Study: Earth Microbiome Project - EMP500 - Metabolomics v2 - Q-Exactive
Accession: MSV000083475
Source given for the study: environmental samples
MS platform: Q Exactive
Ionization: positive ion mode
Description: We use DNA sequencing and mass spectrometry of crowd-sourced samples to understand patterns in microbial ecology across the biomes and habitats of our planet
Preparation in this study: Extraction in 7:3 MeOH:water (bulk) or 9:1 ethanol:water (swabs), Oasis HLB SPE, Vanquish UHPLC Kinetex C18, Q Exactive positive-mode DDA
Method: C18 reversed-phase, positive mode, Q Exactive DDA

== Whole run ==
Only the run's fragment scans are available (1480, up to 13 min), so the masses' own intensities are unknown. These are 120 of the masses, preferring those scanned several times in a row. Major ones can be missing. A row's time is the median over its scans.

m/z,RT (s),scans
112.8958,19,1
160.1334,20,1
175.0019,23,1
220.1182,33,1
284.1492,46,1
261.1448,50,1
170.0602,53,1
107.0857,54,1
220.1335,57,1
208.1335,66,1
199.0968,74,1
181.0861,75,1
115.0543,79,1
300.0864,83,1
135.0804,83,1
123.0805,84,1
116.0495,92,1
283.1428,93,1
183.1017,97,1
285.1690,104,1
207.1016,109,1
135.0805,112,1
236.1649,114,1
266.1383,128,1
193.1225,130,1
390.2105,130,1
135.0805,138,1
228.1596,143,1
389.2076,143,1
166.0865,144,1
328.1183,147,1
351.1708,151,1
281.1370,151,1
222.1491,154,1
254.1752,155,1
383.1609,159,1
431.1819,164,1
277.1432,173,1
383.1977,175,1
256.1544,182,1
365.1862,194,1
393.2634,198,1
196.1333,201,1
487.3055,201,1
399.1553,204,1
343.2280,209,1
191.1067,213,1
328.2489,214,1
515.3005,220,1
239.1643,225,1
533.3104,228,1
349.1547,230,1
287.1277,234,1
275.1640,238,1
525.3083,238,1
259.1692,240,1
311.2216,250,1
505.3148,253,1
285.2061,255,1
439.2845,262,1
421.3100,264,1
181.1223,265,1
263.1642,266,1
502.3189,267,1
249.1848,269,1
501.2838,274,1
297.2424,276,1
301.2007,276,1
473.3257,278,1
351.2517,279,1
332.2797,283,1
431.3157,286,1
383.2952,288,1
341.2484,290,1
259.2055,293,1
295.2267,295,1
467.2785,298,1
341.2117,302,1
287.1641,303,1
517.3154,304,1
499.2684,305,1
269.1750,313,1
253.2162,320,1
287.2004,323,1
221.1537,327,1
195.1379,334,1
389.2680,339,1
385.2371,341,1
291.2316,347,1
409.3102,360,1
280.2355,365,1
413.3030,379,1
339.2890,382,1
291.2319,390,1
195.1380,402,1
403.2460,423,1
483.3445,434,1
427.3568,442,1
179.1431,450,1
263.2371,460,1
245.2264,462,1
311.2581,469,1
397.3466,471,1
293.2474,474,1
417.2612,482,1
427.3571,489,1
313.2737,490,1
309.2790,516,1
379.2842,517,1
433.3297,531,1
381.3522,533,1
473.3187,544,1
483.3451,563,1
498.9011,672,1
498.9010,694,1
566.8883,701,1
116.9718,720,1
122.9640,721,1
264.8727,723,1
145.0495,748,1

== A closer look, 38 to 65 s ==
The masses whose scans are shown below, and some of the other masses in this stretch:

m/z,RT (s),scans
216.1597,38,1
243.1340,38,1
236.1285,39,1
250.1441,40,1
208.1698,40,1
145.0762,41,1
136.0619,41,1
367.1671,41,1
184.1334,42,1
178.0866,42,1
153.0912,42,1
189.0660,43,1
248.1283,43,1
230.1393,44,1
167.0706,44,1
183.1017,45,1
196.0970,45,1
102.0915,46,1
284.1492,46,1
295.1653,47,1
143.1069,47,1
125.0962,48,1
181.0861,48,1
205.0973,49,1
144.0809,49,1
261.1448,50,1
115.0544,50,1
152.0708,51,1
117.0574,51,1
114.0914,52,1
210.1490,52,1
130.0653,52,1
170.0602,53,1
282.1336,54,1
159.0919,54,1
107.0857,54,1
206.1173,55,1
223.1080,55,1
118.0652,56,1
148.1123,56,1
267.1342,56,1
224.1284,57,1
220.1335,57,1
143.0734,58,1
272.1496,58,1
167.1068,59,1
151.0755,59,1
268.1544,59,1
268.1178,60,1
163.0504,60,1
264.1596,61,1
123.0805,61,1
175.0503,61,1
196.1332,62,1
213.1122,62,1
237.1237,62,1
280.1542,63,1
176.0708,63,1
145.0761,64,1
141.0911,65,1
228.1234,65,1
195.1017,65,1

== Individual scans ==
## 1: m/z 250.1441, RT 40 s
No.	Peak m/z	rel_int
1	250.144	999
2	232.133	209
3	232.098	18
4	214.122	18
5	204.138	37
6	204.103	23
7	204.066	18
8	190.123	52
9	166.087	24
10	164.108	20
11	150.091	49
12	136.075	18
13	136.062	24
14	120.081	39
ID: Ion formula C14H20NO3+; adduct and structure open.
Peak assignments: 250.144 C14H20NO3+ precursor | 232.133 C14H18NO2+ | 214.122 C14H16NO+ | 204.138 C13H18NO+ | 204.103 C12H14NO2+ | 190.123 C12H16NO+ | 166.087 C9H12NO2+ | 164.108 C10H14NO+ | 150.091 C9H12NO+ | 136.075 C8H10NO+ | 120.081 C8H10N+

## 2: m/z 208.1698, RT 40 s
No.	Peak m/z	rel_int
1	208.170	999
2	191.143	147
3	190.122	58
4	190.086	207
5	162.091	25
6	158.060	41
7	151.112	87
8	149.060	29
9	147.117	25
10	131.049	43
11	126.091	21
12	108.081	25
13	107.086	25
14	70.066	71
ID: Ion formula C13H22NO+; adduct and structure open.
Peak assignments: 208.170 C13H22NO+ precursor | 191.143 C13H19O+ | 151.112 C10H15O+ | 126.091 C7H12NO+ | 108.081 C7H10N+ | 107.086 C8H11+ | 70.066 C4H8N+

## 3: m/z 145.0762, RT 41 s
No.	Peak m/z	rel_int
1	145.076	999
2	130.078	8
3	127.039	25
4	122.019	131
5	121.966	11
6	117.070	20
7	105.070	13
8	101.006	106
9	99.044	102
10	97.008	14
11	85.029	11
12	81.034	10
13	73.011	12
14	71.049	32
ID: Best ion formula, uncertain: C9H9N2+. Another ion of the same compound would help confirm this.

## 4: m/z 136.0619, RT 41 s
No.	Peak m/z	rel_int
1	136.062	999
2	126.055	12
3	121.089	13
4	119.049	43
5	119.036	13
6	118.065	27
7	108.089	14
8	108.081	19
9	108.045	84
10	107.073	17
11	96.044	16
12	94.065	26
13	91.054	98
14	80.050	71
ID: Ion formula C5H6N5+; adduct and structure open.

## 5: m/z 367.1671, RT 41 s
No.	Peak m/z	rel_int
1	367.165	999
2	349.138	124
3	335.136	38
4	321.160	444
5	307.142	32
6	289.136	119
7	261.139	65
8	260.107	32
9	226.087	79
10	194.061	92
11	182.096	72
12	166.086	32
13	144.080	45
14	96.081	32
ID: Fragments with one fitting formula: 144.080 C10H10N+, 96.081 C6H10N+.

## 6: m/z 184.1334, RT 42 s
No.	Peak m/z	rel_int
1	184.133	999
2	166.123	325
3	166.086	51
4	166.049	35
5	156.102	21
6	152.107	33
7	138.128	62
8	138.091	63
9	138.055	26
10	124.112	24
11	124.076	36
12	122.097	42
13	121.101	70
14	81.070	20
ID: Ion formula C10H18NO2+; adduct and structure open.
Peak assignments: 184.133 C10H18NO2+ precursor | 166.123 C10H16NO+ | 156.102 C8H14NO2+ | 152.107 C9H14NO+ | 138.128 C9H16N+ | 138.091 C8H12NO+ | 124.112 C8H14N+ | 124.076 C7H10NO+ | 122.097 C8H12N+ | 81.070 C6H9+

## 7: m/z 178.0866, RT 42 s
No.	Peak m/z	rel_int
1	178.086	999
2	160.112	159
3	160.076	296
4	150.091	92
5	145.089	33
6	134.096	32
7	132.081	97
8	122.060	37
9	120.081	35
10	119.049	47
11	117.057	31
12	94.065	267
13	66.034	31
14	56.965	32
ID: C10H12NO2+; most likely C10H11NO2 as [M+H]+. No structure assigned.
Peak assignments: 178.086 C10H12NO2+ precursor | 160.076 C10H10NO+ | 150.091 C9H12NO+ | 134.096 C9H12N+ | 132.081 C9H10N+ | 122.060 C7H8NO+ | 120.081 C8H10N+ | 119.049 C8H7O+ | 117.057 C8H7N+• | 94.065 C6H8N+ | 66.034 C4H4N+

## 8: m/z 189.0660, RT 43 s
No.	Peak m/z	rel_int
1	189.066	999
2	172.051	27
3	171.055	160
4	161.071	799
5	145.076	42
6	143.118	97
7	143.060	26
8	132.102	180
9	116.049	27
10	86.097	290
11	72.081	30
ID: C10H9N2O2+; most likely C10H8N2O2 as [M+H]+. No structure assigned.
Peak assignments: 189.066 C10H9N2O2+ precursor | 171.055 C10H7N2O+ | 161.071 C9H9N2O+ | 145.076 C9H9N2+

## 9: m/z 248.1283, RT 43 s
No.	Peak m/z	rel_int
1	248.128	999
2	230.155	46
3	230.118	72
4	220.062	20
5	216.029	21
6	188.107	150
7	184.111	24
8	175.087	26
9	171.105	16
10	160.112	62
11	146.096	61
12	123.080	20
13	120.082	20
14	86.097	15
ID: Ion formula C14H18NO3+; adduct and structure open.
Peak assignments: 248.128 C14H18NO3+ precursor | 230.118 C14H16NO2+ | 188.107 C12H14NO+ | 184.111 C13H14N+ | 171.105 C12H13N+• | 160.112 C11H14N+ | 146.096 C10H12N+ | 120.082 C8H10N+ | 86.097 C5H12N+

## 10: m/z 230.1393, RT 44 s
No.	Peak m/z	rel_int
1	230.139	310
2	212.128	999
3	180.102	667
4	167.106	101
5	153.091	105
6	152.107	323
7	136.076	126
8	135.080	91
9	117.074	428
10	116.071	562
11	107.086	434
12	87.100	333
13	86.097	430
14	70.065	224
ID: C11H20NO4+; most likely C11H19NO4 as [M+H]+. No structure assigned.
Peak assignments: 230.139 C11H20NO4+ precursor | 212.128 C11H18NO3+ | 180.102 C10H14NO2+ | 167.106 C10H15O2+ | 153.091 C9H13O2+ | 152.107 C9H14NO+ | 136.076 C8H10NO+ | 116.071 C5H10NO2+ | 107.086 C8H11+ | 86.097 C5H12N+ | 70.065 C4H8N+

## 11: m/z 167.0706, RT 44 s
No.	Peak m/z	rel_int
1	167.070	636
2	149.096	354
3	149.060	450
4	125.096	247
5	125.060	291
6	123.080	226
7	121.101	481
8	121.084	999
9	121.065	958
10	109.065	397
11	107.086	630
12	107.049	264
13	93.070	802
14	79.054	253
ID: Mass differences fit H2O to 149.060, C2H2O to 125.060, CH2O2 to 121.065, C2H2O3 to 93.070. Fragments with one fitting formula: 125.060 C7H9O2+, 121.065 C8H9O+, 109.065 C7H9O+, 107.086 C8H11+, 107.049 C7H7O+, 93.070 C7H9+, 79.054 C6H7+.

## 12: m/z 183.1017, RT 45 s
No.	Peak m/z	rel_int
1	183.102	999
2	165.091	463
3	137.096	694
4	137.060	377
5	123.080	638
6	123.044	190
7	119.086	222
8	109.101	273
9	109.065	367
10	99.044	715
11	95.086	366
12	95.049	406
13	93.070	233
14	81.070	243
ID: C10H15O3+; most likely C10H14O3 as [M+H]+. No structure assigned.
Peak assignments: 183.102 C10H15O3+ precursor | 165.091 C10H13O2+ | 137.096 C9H13O+ | 137.060 C8H9O2+ | 123.044 C7H7O2+ | 119.086 C9H11+ | 109.101 C8H13+ | 109.065 C7H9O+ | 99.044 C5H7O2+ | 95.086 C7H11+ | 95.049 C6H7O+ | 93.070 C7H9+ | 81.070 C6H9+

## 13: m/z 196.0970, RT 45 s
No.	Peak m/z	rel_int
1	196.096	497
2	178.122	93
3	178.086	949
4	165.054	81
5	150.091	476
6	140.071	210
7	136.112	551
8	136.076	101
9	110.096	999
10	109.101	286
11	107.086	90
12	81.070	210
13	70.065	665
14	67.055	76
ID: C10H14NO3+; most likely C10H13NO3 as [M+H]+. No structure assigned.
Peak assignments: 196.096 C10H14NO3+ precursor | 178.086 C10H12NO2+ | 165.054 C9H9O3+ | 150.091 C9H12NO+ | 140.071 C7H10NO2+ | 136.076 C8H10NO+ | 110.096 C7H12N+ | 109.101 C8H13+ | 107.086 C8H11+ | 81.070 C6H9+ | 70.065 C4H8N+ | 67.055 C5H7+

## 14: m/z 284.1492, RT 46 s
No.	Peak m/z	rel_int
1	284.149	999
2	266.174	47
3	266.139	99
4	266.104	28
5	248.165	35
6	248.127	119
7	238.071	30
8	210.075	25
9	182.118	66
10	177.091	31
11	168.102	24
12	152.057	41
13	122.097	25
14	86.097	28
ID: Best ion formula, uncertain: C14H22NO5+.
Peak assignments: 284.149 C14H22NO5+ precursor | 266.139 C14H20NO4+ | 248.127 C14H18NO3+ | 210.075 C10H12NO4+ | 182.118 C10H16NO2+ | 177.091 C11H13O2+ | 168.102 C9H14NO2+ | 122.097 C8H12N+ | 86.097 C5H12N+

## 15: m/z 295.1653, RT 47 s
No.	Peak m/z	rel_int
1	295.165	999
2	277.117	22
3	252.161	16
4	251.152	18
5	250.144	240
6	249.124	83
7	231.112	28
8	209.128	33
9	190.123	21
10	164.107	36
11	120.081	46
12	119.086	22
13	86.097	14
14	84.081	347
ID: [M+H]+ of C15H22N2O4; best candidate, uncertain: NCCCCC(NC(Cc1ccccc1)C(=O)O)C(=O)O. Class: Carboxylic acids and derivatives.
Peak assignments: 295.165 C15H23N2O4+ precursor | 250.144 C14H20NO3+ | 249.124 C13H17N2O3+ | 231.112 C13H15N2O2+ | 209.128 C11H17N2O2+ | 190.123 C12H16NO+ | 164.107 C10H14NO+ | 120.081 C8H10N+ | 119.086 C9H11+ | 84.081 C5H10N+
Chance of each structure for C15H22N2O4 [M+H]+: NCCCCC(NC(Cc1ccccc1)C(=O)O)C(=O)O: 0.63 | 2-(6-aminohexanoylamino)-3-(4-hydroxyphenyl)propanoic acid, NCCCCCC(=O)NC(Cc1ccc(O)cc1)C(=O)O: 0.16 | not listed: 0.21

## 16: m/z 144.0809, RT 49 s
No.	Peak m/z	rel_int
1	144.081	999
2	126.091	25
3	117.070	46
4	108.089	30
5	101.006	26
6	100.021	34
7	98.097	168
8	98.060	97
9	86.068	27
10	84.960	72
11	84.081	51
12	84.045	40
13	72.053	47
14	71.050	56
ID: Best ion formula, uncertain: C10H10N+. A better scan would help confirm this.

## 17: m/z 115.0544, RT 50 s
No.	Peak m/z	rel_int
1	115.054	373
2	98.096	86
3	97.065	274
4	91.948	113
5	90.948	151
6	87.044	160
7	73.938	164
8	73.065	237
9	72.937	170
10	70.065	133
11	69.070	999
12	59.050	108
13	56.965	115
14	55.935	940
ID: Likely inorganic or metal-containing ion. A better scan would help confirm this.

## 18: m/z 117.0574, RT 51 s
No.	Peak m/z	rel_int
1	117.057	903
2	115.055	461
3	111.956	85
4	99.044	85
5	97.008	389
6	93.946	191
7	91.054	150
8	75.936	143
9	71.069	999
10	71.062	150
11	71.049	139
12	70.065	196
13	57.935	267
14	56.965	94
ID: Not annotated.

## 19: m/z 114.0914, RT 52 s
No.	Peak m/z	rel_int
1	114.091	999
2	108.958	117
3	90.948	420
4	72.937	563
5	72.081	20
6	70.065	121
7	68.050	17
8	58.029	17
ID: Best ion formula, uncertain: C6H12NO+.

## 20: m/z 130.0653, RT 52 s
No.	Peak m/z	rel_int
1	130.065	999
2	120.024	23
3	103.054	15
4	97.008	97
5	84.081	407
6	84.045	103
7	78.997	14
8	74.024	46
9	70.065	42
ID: Best ion formula, uncertain: C9H8N+.

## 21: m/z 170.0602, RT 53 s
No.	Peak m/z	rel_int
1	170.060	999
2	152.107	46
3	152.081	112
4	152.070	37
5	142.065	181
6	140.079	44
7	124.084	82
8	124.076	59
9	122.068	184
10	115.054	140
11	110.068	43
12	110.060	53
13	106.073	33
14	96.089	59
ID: Best ion formula, uncertain: C11H8NO+. May be an in-source fragment.

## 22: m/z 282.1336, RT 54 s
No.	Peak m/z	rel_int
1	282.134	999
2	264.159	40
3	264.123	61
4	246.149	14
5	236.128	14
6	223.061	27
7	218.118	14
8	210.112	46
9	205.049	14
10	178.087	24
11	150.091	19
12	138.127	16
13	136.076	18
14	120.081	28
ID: Ion formula C14H20NO5+; adduct and structure open.
Peak assignments: 282.134 C14H20NO5+ precursor | 264.123 C14H18NO4+ | 236.128 C13H18NO3+ | 223.061 C11H11O5+ | 218.118 C13H16NO2+ | 210.112 C11H16NO3+ | 205.049 C11H9O4+ | 178.087 C10H12NO2+ | 150.091 C9H12NO+ | 138.127 C9H16N+ | 136.076 C8H10NO+ | 120.081 C8H10N+

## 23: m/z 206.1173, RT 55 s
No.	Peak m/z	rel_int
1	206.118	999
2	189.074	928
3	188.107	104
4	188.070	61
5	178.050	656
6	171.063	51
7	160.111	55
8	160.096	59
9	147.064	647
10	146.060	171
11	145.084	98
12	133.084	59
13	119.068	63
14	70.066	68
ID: Best ion formula, uncertain: C12H16NO2+. Much of the strong signal is not assigned to this ion.

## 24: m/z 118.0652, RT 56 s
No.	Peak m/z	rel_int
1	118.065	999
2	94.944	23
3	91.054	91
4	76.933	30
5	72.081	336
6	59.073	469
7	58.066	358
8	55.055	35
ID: Ion formula C8H8N+; adduct and structure open.

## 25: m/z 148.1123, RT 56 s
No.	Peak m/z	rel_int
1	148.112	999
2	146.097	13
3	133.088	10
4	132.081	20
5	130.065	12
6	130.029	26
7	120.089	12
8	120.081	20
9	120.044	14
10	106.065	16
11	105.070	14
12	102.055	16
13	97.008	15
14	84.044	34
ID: Best ion formula, uncertain: C10H14N+.

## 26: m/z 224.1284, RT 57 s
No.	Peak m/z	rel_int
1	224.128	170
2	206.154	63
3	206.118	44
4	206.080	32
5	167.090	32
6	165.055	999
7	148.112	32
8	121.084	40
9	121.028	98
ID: C12H18NO3+; most likely C12H18NO3 as [M]+. No structure assigned. Class: Benzene and substituted derivatives.
Peak assignments: 224.128 C12H18NO3+ precursor | 206.118 C12H16NO2+ | 165.055 C9H9O3+ | 121.028 C7H5O2+

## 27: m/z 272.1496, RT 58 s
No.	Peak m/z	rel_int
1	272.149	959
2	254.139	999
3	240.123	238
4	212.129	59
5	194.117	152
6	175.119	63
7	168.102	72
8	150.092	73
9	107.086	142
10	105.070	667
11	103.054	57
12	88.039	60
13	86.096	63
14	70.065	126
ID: C13H22NO5+; most likely C13H21NO5 as [M+H]+. No structure assigned.
Peak assignments: 272.149 C13H22NO5+ precursor | 254.139 C13H20NO4+ | 240.123 C12H18NO4+ | 212.129 C11H18NO3+ | 194.117 C11H16NO2+ | 168.102 C9H14NO2+ | 150.092 C9H12NO+ | 107.086 C8H11+ | 105.070 C8H9+ | 103.054 C8H7+ | 88.039 C3H6NO2+ | 86.096 C5H12N+ | 70.065 C4H8N+

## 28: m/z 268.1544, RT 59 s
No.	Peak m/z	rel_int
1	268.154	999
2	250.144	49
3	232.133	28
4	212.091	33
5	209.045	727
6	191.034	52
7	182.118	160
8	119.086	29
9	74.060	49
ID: Best ion formula, uncertain: C14H22NO4+. Another ion of the same compound would help confirm this.

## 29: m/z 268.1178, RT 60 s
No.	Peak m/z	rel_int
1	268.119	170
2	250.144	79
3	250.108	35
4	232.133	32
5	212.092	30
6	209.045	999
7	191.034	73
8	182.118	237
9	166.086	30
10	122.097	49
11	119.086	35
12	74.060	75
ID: C13H18NO5+; most likely C13H18NO5 as [M]+. No structure assigned.
Peak assignments: 268.119 C13H18NO5+ precursor | 209.045 C10H9O5+ | 191.034 C10H7O4+ | 182.118 C10H16NO2+ | 122.097 C8H12N+ | 74.060 C3H8NO+
Chance of each structure for C13H18NO5 [M]+: C[N+](C)(C)CCOC(=O)c1ccc(O)c(C(=O)O)c1 (in silico): 0.06 | C[N+](C)(C)CCOC(=O)c1cccc(O)c1C(=O)O (in silico): 0.06 | C[N+](C)(C)CCOC(=O)c1cc(C(=O)O)ccc1O (in silico): 0.03 | not listed: 0.85

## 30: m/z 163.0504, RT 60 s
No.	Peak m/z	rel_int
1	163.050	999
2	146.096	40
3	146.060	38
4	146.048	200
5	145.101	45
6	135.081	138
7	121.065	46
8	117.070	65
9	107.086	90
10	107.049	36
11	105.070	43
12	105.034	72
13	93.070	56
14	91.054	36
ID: C8H7N2O2+; most likely C8H6N2O2 as [M+H]+. No structure assigned.

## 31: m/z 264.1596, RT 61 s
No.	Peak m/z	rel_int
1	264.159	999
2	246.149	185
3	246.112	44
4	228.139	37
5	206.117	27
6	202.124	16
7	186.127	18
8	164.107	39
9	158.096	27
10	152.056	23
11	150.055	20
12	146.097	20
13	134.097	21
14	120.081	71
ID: Ion formula C15H22NO3+; adduct and structure open.
Peak assignments: 264.159 C15H22NO3+ precursor | 246.149 C15H20NO2+ | 228.139 C15H18NO+ | 206.117 C12H16NO2+ | 186.127 C13H16N+ | 164.107 C10H14NO+ | 158.096 C11H12N+ | 150.055 C8H8NO2+ | 146.097 C10H12N+ | 134.097 C9H12N+ | 120.081 C8H10N+

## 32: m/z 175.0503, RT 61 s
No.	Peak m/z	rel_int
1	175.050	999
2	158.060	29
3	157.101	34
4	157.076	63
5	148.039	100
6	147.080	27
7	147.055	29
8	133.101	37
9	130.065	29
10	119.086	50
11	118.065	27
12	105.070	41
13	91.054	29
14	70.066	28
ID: C9H7N2O2+; most likely C9H6N2O2 as [M+H]+. No structure assigned.

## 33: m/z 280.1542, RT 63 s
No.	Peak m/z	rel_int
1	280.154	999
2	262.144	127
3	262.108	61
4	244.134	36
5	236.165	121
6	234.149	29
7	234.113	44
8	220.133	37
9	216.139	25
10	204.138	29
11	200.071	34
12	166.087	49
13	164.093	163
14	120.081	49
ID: Best ion formula, uncertain: C15H22NO4+.
Peak assignments: 280.154 C15H22NO4+ precursor | 262.144 C15H20NO3+ | 244.134 C15H18NO2+ | 236.165 C14H22NO2+ | 234.149 C14H20NO2+ | 234.113 C13H16NO3+ | 220.133 C13H18NO2+ | 216.139 C14H18NO+ | 204.138 C13H18NO+ | 200.071 C12H10NO2+ | 166.087 C9H12NO2+ | 120.081 C8H10N+

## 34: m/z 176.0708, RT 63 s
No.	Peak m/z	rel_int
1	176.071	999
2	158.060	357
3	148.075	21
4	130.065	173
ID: C10H10NO2+; most likely C10H9NO2 as [M+H]+. No structure assigned.
Peak assignments: 176.071 C10H10NO2+ precursor | 158.060 C10H8NO+ | 148.075 C9H10NO+ | 130.065 C9H8N+

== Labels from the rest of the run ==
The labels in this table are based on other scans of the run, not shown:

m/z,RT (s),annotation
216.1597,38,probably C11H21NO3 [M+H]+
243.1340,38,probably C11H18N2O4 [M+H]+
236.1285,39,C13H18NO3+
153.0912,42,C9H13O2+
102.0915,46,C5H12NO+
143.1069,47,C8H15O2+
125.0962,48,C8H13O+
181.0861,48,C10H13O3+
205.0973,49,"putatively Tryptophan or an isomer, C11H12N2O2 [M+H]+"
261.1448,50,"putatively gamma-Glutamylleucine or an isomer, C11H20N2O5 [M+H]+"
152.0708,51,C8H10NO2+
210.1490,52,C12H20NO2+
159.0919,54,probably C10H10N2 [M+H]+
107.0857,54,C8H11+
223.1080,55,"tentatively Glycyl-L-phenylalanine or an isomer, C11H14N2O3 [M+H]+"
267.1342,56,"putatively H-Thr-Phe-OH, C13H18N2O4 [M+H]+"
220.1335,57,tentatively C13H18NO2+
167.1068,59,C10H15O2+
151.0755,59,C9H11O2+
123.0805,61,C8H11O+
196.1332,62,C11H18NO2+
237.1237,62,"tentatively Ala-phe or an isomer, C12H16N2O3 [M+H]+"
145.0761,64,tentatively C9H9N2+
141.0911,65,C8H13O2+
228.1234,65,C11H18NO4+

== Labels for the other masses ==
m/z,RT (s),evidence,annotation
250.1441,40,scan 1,C14H20NO3+
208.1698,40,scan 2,C13H22NO+
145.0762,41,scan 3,tentatively C9H9N2+
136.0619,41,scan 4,probably C5H6N5+
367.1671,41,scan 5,unknown
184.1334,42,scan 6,C10H18NO2+
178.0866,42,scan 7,probably C10H11NO2 [M+H]+
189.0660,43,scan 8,probably C10H8N2O2 [M+H]+
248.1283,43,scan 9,C14H18NO3+
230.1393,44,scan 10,probably C11H19NO4 [M+H]+
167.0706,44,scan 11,unknown
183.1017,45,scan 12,probably C10H14O3 [M+H]+
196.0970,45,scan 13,probably C10H13NO3 [M+H]+
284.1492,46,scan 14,tentatively C14H22NO5+
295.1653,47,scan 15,"tentatively NCCCCC(NC(Cc1ccccc1)C(=O)O)C(=O)O, C15H22N2O4 [M+H]+"
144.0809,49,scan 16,tentatively C10H10N+
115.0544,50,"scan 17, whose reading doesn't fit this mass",unknown
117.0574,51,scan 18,unknown
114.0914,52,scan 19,tentatively C6H12NO+
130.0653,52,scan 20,tentatively C9H8N+
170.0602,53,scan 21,tentatively C11H8NO+
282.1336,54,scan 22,C14H20NO5+
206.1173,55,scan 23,tentatively C12H16NO2+ (the spectrum may be mixed)
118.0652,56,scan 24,probably C8H8N+
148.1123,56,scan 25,tentatively C10H14N+
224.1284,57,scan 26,probably C12H18NO3 [M]+
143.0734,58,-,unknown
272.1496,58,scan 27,probably C13H21NO5 [M+H]+
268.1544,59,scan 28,tentatively C14H22NO4+
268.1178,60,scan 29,probably C13H18NO5 [M]+
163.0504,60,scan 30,probably C8H6N2O2 [M+H]+
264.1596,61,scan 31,C15H22NO3+
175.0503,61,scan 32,probably C9H6N2O2 [M+H]+
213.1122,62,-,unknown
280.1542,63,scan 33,tentatively C15H22NO4+
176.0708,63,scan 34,probably C10H9NO2 [M+H]+
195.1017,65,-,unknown